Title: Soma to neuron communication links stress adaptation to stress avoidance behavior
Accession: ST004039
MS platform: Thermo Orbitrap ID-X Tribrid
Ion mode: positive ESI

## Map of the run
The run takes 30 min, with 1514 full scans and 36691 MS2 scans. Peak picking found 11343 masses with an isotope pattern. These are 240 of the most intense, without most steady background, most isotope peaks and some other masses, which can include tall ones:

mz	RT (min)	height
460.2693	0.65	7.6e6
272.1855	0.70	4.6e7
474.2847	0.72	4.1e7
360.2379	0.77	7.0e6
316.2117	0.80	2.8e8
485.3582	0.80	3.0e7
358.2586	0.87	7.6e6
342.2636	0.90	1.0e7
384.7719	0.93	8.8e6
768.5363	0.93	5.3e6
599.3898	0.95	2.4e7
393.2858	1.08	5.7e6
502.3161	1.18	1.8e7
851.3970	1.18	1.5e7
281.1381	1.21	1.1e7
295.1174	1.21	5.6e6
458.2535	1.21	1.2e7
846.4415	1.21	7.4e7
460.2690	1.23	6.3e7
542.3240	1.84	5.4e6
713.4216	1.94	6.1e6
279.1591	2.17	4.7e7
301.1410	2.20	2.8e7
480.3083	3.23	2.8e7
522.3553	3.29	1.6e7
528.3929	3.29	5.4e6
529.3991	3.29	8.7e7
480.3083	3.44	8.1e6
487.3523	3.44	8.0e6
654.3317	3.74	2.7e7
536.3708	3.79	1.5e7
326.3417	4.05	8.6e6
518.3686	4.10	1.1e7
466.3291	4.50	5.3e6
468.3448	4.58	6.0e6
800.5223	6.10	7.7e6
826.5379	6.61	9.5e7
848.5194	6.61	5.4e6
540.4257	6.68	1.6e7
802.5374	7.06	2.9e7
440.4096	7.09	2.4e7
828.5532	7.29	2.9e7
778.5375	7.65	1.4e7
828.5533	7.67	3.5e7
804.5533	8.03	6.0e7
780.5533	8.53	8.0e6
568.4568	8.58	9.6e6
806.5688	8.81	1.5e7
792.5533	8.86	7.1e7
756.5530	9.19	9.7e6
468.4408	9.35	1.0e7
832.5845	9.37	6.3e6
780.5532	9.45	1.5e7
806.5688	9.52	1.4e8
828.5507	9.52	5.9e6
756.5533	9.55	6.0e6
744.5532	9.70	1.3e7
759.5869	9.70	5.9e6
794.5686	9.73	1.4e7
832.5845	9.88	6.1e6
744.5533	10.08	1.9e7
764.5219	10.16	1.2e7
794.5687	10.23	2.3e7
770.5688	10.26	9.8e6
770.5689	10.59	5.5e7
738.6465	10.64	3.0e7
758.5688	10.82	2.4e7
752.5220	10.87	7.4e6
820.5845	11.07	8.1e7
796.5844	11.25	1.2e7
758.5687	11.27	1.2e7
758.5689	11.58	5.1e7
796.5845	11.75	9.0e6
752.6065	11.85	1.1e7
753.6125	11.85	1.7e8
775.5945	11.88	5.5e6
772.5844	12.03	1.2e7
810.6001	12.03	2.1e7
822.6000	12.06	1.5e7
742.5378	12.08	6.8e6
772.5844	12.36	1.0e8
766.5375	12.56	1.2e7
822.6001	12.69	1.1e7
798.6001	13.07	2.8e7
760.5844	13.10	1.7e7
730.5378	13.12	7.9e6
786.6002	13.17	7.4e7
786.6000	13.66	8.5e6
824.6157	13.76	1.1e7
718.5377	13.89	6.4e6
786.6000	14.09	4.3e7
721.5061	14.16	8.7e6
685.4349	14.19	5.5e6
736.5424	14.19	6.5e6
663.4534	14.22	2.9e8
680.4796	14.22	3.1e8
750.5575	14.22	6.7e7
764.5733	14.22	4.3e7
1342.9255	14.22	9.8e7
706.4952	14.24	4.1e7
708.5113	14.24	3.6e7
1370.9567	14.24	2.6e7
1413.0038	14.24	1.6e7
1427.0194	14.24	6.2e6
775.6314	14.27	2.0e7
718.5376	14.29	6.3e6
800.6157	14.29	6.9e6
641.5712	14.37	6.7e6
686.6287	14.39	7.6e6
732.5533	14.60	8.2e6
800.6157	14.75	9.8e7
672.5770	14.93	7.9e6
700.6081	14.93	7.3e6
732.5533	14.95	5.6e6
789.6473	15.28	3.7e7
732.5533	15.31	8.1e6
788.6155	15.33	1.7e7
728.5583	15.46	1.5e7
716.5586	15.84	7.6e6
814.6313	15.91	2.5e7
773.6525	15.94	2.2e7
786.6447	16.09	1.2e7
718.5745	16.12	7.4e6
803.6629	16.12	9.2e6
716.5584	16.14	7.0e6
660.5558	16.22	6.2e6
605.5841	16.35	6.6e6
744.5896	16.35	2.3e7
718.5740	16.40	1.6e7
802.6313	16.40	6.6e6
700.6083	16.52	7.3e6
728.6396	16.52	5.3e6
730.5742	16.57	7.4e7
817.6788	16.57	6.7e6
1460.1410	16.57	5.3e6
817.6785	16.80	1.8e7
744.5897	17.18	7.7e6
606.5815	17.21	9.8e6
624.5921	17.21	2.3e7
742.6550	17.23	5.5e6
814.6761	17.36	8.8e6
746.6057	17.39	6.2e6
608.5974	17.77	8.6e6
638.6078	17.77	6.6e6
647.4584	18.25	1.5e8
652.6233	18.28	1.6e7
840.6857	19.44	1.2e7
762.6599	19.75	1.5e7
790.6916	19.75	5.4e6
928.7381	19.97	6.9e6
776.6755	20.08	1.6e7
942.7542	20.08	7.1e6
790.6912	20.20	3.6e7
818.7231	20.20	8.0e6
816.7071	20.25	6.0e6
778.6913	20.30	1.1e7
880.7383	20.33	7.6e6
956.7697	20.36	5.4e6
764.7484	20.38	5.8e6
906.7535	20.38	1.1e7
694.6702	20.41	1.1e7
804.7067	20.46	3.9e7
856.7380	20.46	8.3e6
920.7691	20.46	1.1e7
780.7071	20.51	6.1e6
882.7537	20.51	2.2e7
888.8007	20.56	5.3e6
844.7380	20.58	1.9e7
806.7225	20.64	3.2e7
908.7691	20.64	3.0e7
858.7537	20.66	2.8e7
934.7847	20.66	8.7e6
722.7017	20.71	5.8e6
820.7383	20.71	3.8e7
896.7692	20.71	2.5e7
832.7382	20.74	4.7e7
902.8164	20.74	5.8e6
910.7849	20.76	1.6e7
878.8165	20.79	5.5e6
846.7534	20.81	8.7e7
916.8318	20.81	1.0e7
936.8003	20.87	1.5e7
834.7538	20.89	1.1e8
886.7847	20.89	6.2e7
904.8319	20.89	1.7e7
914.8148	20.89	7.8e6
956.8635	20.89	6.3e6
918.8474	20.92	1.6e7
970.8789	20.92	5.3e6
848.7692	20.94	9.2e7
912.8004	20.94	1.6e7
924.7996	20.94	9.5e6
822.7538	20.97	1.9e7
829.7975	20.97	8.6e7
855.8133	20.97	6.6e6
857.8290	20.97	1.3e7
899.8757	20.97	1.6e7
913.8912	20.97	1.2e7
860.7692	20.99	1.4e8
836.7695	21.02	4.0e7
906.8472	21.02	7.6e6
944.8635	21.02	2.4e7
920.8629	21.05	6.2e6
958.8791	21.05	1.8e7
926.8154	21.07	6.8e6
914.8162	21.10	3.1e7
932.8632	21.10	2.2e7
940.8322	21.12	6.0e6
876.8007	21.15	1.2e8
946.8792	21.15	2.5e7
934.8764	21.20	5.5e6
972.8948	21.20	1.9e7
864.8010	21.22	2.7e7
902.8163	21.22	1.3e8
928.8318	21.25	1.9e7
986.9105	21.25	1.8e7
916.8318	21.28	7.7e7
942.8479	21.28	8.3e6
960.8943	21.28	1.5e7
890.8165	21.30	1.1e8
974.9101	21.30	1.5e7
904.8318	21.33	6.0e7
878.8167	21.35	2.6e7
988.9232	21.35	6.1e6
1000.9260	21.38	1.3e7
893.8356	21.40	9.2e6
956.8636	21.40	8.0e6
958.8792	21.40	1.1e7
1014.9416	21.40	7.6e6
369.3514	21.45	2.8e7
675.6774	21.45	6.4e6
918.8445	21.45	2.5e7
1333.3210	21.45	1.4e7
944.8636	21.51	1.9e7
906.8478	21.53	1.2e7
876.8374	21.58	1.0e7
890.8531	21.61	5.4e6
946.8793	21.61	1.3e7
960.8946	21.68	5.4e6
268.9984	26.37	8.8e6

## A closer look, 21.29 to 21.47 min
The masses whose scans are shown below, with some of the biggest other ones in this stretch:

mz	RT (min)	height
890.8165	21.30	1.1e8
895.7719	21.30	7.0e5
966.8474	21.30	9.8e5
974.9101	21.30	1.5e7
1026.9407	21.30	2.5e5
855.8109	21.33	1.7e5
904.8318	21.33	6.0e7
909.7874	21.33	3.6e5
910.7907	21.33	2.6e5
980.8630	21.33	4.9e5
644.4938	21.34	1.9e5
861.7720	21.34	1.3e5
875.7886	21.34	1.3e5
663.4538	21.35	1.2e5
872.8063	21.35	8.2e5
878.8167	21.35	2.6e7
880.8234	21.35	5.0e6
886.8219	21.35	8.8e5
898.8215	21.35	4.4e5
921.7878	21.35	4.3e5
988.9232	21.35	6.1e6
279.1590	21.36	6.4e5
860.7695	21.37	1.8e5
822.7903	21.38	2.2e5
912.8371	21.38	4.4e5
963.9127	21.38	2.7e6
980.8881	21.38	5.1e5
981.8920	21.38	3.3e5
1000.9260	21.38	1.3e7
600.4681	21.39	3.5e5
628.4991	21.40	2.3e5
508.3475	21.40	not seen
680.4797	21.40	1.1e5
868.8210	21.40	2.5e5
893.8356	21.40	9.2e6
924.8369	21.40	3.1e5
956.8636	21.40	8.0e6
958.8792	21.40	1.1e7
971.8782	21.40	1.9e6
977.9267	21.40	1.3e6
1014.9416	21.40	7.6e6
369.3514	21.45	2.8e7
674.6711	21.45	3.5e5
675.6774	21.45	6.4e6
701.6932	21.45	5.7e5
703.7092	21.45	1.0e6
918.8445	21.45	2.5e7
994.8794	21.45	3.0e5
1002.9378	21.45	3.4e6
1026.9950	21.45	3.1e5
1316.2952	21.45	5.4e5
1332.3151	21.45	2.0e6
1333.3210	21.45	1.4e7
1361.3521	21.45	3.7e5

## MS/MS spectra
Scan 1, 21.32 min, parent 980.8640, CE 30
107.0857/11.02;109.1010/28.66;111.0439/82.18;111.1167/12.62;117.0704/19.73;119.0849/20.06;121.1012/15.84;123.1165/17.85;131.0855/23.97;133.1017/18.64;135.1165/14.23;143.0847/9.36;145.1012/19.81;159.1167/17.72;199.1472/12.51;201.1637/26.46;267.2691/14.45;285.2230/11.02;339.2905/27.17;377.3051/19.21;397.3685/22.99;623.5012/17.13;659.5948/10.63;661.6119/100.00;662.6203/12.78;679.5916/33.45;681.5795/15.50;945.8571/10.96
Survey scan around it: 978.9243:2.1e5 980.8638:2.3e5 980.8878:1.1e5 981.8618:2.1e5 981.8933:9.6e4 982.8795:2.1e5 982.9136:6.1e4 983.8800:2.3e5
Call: Composition C63H114NO6+; not identified further. Likely class: Glycerolipids.
Annotated peaks:
- 107.0857 = C8H11+
- 109.1010 = C8H13+
- 111.0439 = C6H7O2+
- 111.1167 = C8H15+
- 117.0704 = C9H9+
- 119.0849 = C9H11+
- 121.1012 = C9H13+
- 123.1165 = C9H15+
- 131.0855 = C10H11+
- 133.1017 = C10H13+
- 135.1165 = C10H15+
- 143.0847 = C11H11+
- 145.1012 = C11H13+
- 159.1167 = C12H15+
- 199.1472 = C15H19+
- 201.1637 = C15H21+
- 339.2905 = C24H37N+•
- 377.3051 = C24H41O3+
- 397.3685 = C28H47N+•
- 623.5012 = C41H67O4+
- 659.5948 = C43H79O4+
- 661.6119 = C43H81O4+
- 681.5795 = C45H77O4+

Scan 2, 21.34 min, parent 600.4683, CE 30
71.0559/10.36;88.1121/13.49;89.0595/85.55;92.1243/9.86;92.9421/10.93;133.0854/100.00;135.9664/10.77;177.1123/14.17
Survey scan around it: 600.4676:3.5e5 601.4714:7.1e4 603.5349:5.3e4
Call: Likely Polidocanol, CCCCCCCCCCCCOCCOCCOCCOCCOCCOCCOCCOCCOCCO or a close isomer (C30H62O10, [M+NH4]+). Likely class: Organooxygen compounds.
Annotated peaks:
- 89.0595 = C4H9O2+
- 133.0854 = C6H13O3+
- 177.1123 = C8H17O4+

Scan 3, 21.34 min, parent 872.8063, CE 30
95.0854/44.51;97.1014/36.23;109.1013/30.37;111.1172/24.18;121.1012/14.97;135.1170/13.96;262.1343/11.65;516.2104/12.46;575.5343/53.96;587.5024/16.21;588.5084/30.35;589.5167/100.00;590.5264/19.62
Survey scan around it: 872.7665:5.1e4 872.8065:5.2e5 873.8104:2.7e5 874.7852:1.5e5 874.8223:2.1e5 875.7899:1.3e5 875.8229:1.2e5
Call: Ion C56H106NO5+, likely [M+NH4]+ of C56H102O5; structure open. Likely class: Glycerolipids.
Annotated peaks:
- 95.0854 = C7H11+
- 97.1014 = C7H13+
- 109.1013 = C8H13+
- 111.1172 = C8H15+
- 121.1012 = C9H13+
- 135.1170 = C10H15+
- 587.5024 = C38H67O4+
- 589.5167 = C38H69O4+
- 590.5264 = C38H70O4+•

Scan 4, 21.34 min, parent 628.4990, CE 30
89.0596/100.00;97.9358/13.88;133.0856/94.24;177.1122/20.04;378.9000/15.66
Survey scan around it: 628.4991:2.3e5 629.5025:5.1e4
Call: [M+NH4]+ of C32H66O10; a weak lead is CCCCCCCCCCCCCCOCCOCCOCCOCCOCCOCCOCCOCCOCCO or something close to it.
Annotated peaks:
- 89.0596 = C4H9O2+
- 133.0856 = C6H13O3+
- 177.1122 = C8H17O4+

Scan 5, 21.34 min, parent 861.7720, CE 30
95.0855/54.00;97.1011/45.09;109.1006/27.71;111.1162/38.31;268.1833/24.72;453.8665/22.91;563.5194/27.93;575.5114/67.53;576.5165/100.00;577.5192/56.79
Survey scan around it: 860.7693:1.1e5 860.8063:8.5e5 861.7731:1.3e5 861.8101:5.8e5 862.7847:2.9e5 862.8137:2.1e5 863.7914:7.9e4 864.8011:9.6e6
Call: Composition C54H102NO6+; not identified further. What was isolated is the M+1 isotope of that ion. The spectrum may be mixed.

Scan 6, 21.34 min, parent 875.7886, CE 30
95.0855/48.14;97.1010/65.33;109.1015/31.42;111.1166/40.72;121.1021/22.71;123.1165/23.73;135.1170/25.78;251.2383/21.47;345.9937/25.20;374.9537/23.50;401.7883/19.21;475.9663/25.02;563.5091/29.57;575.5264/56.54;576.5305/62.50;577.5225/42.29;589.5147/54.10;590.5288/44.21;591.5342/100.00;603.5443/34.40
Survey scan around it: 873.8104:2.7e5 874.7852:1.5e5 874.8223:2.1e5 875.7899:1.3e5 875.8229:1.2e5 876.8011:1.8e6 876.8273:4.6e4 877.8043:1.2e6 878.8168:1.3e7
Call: Composition C55H104NO6+; not identified further. What was isolated is the M+1 isotope of that ion.

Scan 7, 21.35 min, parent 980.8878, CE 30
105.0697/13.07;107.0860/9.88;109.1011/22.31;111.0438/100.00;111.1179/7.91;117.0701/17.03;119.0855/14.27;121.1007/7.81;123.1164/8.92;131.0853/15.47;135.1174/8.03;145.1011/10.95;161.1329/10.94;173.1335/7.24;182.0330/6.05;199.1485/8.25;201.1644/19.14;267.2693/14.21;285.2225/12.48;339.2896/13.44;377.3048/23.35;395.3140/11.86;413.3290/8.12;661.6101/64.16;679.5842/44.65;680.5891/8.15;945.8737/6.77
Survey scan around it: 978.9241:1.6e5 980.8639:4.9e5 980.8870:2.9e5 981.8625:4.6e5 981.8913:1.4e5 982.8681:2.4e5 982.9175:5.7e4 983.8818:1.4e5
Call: [M+NH4]+ of C60H114O8; a weak lead is CCCCCCCCCCCCCCCCCC(=O)OCC(O)C1OCC(OC(=O)CCCCCCCCCCCCCCCCC)C1OC(=O)CCCCCCCCCCCCCCCCC or something close to it. This scan alone may not settle the call. The spectrum may be mixed.
Annotated peaks:
- 105.0697 = C8H9+
- 107.0860 = C8H11+
- 109.1011 = C8H13+
- 111.0438 = C6H7O2+
- 117.0701 = C9H9+
- 119.0855 = C9H11+
- 121.1007 = C9H13+
- 123.1164 = C9H15+
- 131.0853 = C10H11+
- 135.1174 = C10H15+
- 145.1011 = C11H13+
- 161.1329 = C12H17+
- 199.1485 = C15H19+
- 201.1644 = C15H21+
- 339.2896 = C21H39O3+
- 377.3048 = C24H41O3+
- 395.3140 = C24H43O4+
- 661.6101 = C43H81O4+
- 679.5842 = C42H79O6+

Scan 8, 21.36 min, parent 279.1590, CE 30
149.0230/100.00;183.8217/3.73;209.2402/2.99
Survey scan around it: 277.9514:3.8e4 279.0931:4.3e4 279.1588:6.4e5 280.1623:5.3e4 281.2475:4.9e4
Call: Ion formula probably C16H23O4+.
Candidates for C16H22O4 [M+H]+, with the chance of each:
- Dibutyl phthalate, CCCCOC(=O)c1ccccc1C(=O)OCCCC (26%)
- Octyl hydrogen phthalate, CCCCCCCCOC(=O)c1ccccc1C(=O)O (4%)
- Diisobutyl phthalate, CC(C)COC(=O)c1ccccc1C(=O)OCC(C)C (4%)
- none of these (66%)
Annotated peaks:
- 149.0230 = C8H5O3+

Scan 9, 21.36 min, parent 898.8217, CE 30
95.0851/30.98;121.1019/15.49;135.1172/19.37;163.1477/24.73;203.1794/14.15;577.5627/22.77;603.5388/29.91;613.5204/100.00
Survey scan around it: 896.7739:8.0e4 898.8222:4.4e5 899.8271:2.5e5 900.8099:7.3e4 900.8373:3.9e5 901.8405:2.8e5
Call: Ion formula probably C56H109NNaO5+. Another ion of the same compound would help confirm this.

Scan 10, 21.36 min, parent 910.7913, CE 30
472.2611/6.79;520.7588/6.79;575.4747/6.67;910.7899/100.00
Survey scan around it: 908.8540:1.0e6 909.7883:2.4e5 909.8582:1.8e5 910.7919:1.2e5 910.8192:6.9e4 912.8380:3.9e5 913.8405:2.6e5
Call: Ion formula probably C57H106NaO6+. What was isolated is the M+1 isotope of that ion.

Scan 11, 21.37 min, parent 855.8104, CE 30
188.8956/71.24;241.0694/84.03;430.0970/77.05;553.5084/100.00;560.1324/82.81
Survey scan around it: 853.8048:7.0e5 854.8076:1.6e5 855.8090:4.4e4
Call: Ion formula probably C52H107N2O6+. Another ion of the same compound would help confirm this.

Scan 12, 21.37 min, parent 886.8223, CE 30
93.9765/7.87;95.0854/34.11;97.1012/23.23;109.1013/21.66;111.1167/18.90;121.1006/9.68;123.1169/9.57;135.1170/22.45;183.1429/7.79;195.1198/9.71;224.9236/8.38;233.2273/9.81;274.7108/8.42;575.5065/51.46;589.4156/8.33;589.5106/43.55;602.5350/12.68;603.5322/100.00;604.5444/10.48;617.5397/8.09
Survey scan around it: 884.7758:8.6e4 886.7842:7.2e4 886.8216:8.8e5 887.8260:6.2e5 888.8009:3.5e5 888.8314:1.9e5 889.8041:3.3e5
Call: Ion C57H108NO5+, likely [M+NH4]+ of C57H104O5; structure open.
Annotated peaks:
- 95.0854 = C7H11+
- 97.1012 = C7H13+
- 109.1013 = C8H13+
- 111.1167 = C8H15+
- 121.1006 = C9H13+
- 123.1169 = C9H15+
- 135.1170 = C10H15+
- 603.5322 = C39H71O4+

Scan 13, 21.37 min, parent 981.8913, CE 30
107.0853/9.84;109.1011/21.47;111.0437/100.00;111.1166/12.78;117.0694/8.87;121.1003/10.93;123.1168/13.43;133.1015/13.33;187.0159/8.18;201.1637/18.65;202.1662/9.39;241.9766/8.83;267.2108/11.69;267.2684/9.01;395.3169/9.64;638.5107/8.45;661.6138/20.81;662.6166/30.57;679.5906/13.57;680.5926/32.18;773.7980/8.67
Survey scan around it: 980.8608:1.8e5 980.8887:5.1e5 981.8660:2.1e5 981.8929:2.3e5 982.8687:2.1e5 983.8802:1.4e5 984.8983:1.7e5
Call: [M+NH4]+ of C60H114O8; a weak lead is CCCCCCCCCCCCCCCCCC(=O)OCC(O)C1OCC(OC(=O)CCCCCCCCCCCCCCCCC)C1OC(=O)CCCCCCCCCCCCCCCCC or something close to it. What was isolated is the M+1 isotope of that ion.

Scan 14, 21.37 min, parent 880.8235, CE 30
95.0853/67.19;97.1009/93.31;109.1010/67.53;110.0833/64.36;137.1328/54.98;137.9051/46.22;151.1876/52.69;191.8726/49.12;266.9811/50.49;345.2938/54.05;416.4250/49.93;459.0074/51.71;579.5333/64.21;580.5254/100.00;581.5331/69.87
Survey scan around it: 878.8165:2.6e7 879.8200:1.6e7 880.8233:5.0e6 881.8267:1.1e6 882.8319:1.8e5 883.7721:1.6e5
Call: Ion formula probably C55H108NO6+. What was isolated is the M+2 isotope of that ion.

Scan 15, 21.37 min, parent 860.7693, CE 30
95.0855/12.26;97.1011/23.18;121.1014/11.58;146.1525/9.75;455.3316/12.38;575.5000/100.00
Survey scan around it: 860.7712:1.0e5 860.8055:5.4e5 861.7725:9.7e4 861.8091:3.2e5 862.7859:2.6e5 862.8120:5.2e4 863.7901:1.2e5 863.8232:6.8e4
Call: Composition C54H102NO6+; not identified further. The spectrum may be mixed.

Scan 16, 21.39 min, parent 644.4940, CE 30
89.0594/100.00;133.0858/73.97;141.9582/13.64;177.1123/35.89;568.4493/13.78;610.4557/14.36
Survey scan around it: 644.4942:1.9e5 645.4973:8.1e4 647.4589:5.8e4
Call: Ion C32H70NO11+, likely [M+NH4]+ of C32H66O11; structure open. Likely class: Organooxygen compounds.
Candidates for C32H66O11 [M+NH4]+, with the chance of each:
- CCCCCCCCCCCCOCCOCCOCCOCCOCCOCCOCCOCCOCCOCCO (37%)
- CC(C)CC(C)CC(CC(C)C)OCCOCCOCCOCCOCCOCCOCCOCCOCCOCCO (6%)
- CCCCCCCCCCC(C)OCCOCCOCCOCCOCCOCCOCCOCCOCCOCCO (in silico) (4%)
- none of these (53%)
Annotated peaks:
- 89.0594 = C4H9O2+
- 133.0858 = C6H13O3+
- 177.1123 = C8H17O4+

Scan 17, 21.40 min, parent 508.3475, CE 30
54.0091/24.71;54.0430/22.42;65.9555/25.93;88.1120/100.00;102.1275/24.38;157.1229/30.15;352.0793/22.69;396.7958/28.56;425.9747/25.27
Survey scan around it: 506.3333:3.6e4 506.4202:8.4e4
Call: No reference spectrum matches. Formula: undetermined. Small ions: 102.1275 C6H16N+, 88.1120 C5H14N+.

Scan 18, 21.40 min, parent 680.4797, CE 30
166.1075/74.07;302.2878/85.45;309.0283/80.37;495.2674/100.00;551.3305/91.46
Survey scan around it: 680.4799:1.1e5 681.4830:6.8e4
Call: Composition C42H67NO4P+; not identified further. Another ion of the same compound would help confirm this.

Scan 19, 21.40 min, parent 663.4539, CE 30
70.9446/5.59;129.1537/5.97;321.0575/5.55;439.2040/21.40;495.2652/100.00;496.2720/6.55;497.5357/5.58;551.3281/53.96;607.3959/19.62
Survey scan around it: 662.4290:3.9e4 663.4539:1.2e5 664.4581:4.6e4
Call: [M+H]+ of C42H63O4P, probably Tris(2,4-di-tert-butylphenyl)phosphate, CC(C)(C)c1ccc(OP(=O)(Oc2ccc(C(C)(C)C)cc2C(C)(C)C)Oc2ccc(C(C)(C)C)cc2C(C)(C)C)c(C(C)(C)C)c1.
Candidates for C42H63O4P [M+H]+, with the chance of each:
- Tris(2,4-di-tert-butylphenyl)phosphate, CC(C)(C)c1ccc(OP(=O)(Oc2ccc(C(C)(C)C)cc2C(C)(C)C)Oc2ccc(C(C)(C)C)cc2C(C)(C)C)c(C(C)(C)C)c1 (79%)
- tris(3,5-ditert-butylphenyl) phosphate, CC(C)(C)c1cc(OP(=O)(Oc2cc(C(C)(C)C)cc(C(C)(C)C)c2)Oc2cc(C(C)(C)C)cc(C(C)(C)C)c2)cc(C(C)(C)C)c1 (4%)
- none of these (17%)
Annotated peaks:
- 495.2652 = C30H40O4P+
- 551.3281 = C34H48O4P+

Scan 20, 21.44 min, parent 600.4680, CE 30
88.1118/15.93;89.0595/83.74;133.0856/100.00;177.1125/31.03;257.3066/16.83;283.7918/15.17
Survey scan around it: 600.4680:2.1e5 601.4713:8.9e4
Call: Likely Polidocanol, CCCCCCCCCCCCOCCOCCOCCOCCOCCOCCOCCOCCOCCO or a close isomer (C30H62O10, [M+NH4]+).
Annotated peaks:
- 89.0595 = C4H9O2+
- 133.0856 = C6H13O3+
- 177.1125 = C8H17O4+

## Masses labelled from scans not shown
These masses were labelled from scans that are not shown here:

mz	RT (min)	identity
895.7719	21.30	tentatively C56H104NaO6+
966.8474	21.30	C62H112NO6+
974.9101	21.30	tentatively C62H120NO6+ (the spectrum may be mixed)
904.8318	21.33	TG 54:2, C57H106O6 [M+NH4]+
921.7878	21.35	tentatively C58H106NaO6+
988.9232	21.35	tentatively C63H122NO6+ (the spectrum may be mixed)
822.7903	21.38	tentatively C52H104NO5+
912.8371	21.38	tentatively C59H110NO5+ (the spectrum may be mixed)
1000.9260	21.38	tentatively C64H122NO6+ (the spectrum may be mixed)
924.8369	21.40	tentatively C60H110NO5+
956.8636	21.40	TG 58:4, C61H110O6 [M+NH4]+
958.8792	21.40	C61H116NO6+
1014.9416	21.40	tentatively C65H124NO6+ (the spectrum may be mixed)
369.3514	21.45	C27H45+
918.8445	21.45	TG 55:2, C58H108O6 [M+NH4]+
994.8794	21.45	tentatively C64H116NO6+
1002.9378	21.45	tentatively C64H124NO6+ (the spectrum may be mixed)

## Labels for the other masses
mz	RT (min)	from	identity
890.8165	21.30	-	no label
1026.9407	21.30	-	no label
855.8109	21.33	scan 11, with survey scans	probably an isotope peak of 852.8010, and not the ion that its scan alone suggests
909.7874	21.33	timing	probably [M+Na]+ of the molecule that gives 904.8318 (TG 54:2)
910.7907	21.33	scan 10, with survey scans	probably an isotope peak of 909.7874
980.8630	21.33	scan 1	C63H114NO6+
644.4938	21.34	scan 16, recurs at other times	probably C32H66O11 [M+NH4]+ (perhaps background, or a peak's tail)
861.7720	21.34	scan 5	perhaps an isotope peak of C54H102NO6+
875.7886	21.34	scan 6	perhaps an isotope peak of C55H104NO6+
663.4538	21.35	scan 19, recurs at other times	likely Tris(2,4-di-tert-butylphenyl)phosphate, C42H63O4P [M+H]+, usually a lab contaminant (perhaps background, or a peak's tail)
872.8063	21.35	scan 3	probably C56H102O5 [M+NH4]+
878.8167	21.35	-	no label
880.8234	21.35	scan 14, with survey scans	probably an isotope peak of 878.8167
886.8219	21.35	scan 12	probably C57H104O5 [M+NH4]+
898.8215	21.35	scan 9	tentatively C56H109NNaO5+
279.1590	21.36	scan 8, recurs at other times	tentatively C16H23O4+ (perhaps background, or a peak's tail)
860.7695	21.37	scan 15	probably C54H102NO6+ (the spectrum may be mixed)
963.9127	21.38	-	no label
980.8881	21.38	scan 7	tentatively CCCCCCCCCCCCCCCCCC(=O)OCC(O)C1OCC(OC(=O)CCCCCCCCCCCCCCCCC)C1OC(=O)CCCCCCCCCCCCCCCCC or an isomer, C60H114O8 [M+NH4]+ (the spectrum may be mixed)
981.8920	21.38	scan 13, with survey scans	probably an isotope peak of 980.8881
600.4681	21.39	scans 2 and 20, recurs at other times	likely Polidocanol or an isomer, C30H62O10 [M+NH4]+, usually a lab contaminant (perhaps background, or a peak's tail)
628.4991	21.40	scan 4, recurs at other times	tentatively CCCCCCCCCCCCCCOCCOCCOCCOCCOCCOCCOCCOCCOCCO or an isomer, C32H66O10 [M+NH4]+, usually a lab contaminant (perhaps background, or a peak's tail)
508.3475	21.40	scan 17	no label
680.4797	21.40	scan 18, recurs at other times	probably C42H67NO4P+ (perhaps background, or a peak's tail)
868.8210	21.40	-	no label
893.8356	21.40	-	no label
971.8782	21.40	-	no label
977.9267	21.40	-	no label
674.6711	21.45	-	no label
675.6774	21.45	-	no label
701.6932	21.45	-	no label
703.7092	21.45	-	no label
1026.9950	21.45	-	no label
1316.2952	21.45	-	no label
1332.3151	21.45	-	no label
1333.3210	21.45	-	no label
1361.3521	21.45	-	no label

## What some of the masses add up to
- At 21.33 min, 2 masses probably come from one molecule, TG 54:2 (C57H106O6): 904.8318 [M+NH4]+ and 909.7874 [M+Na]+.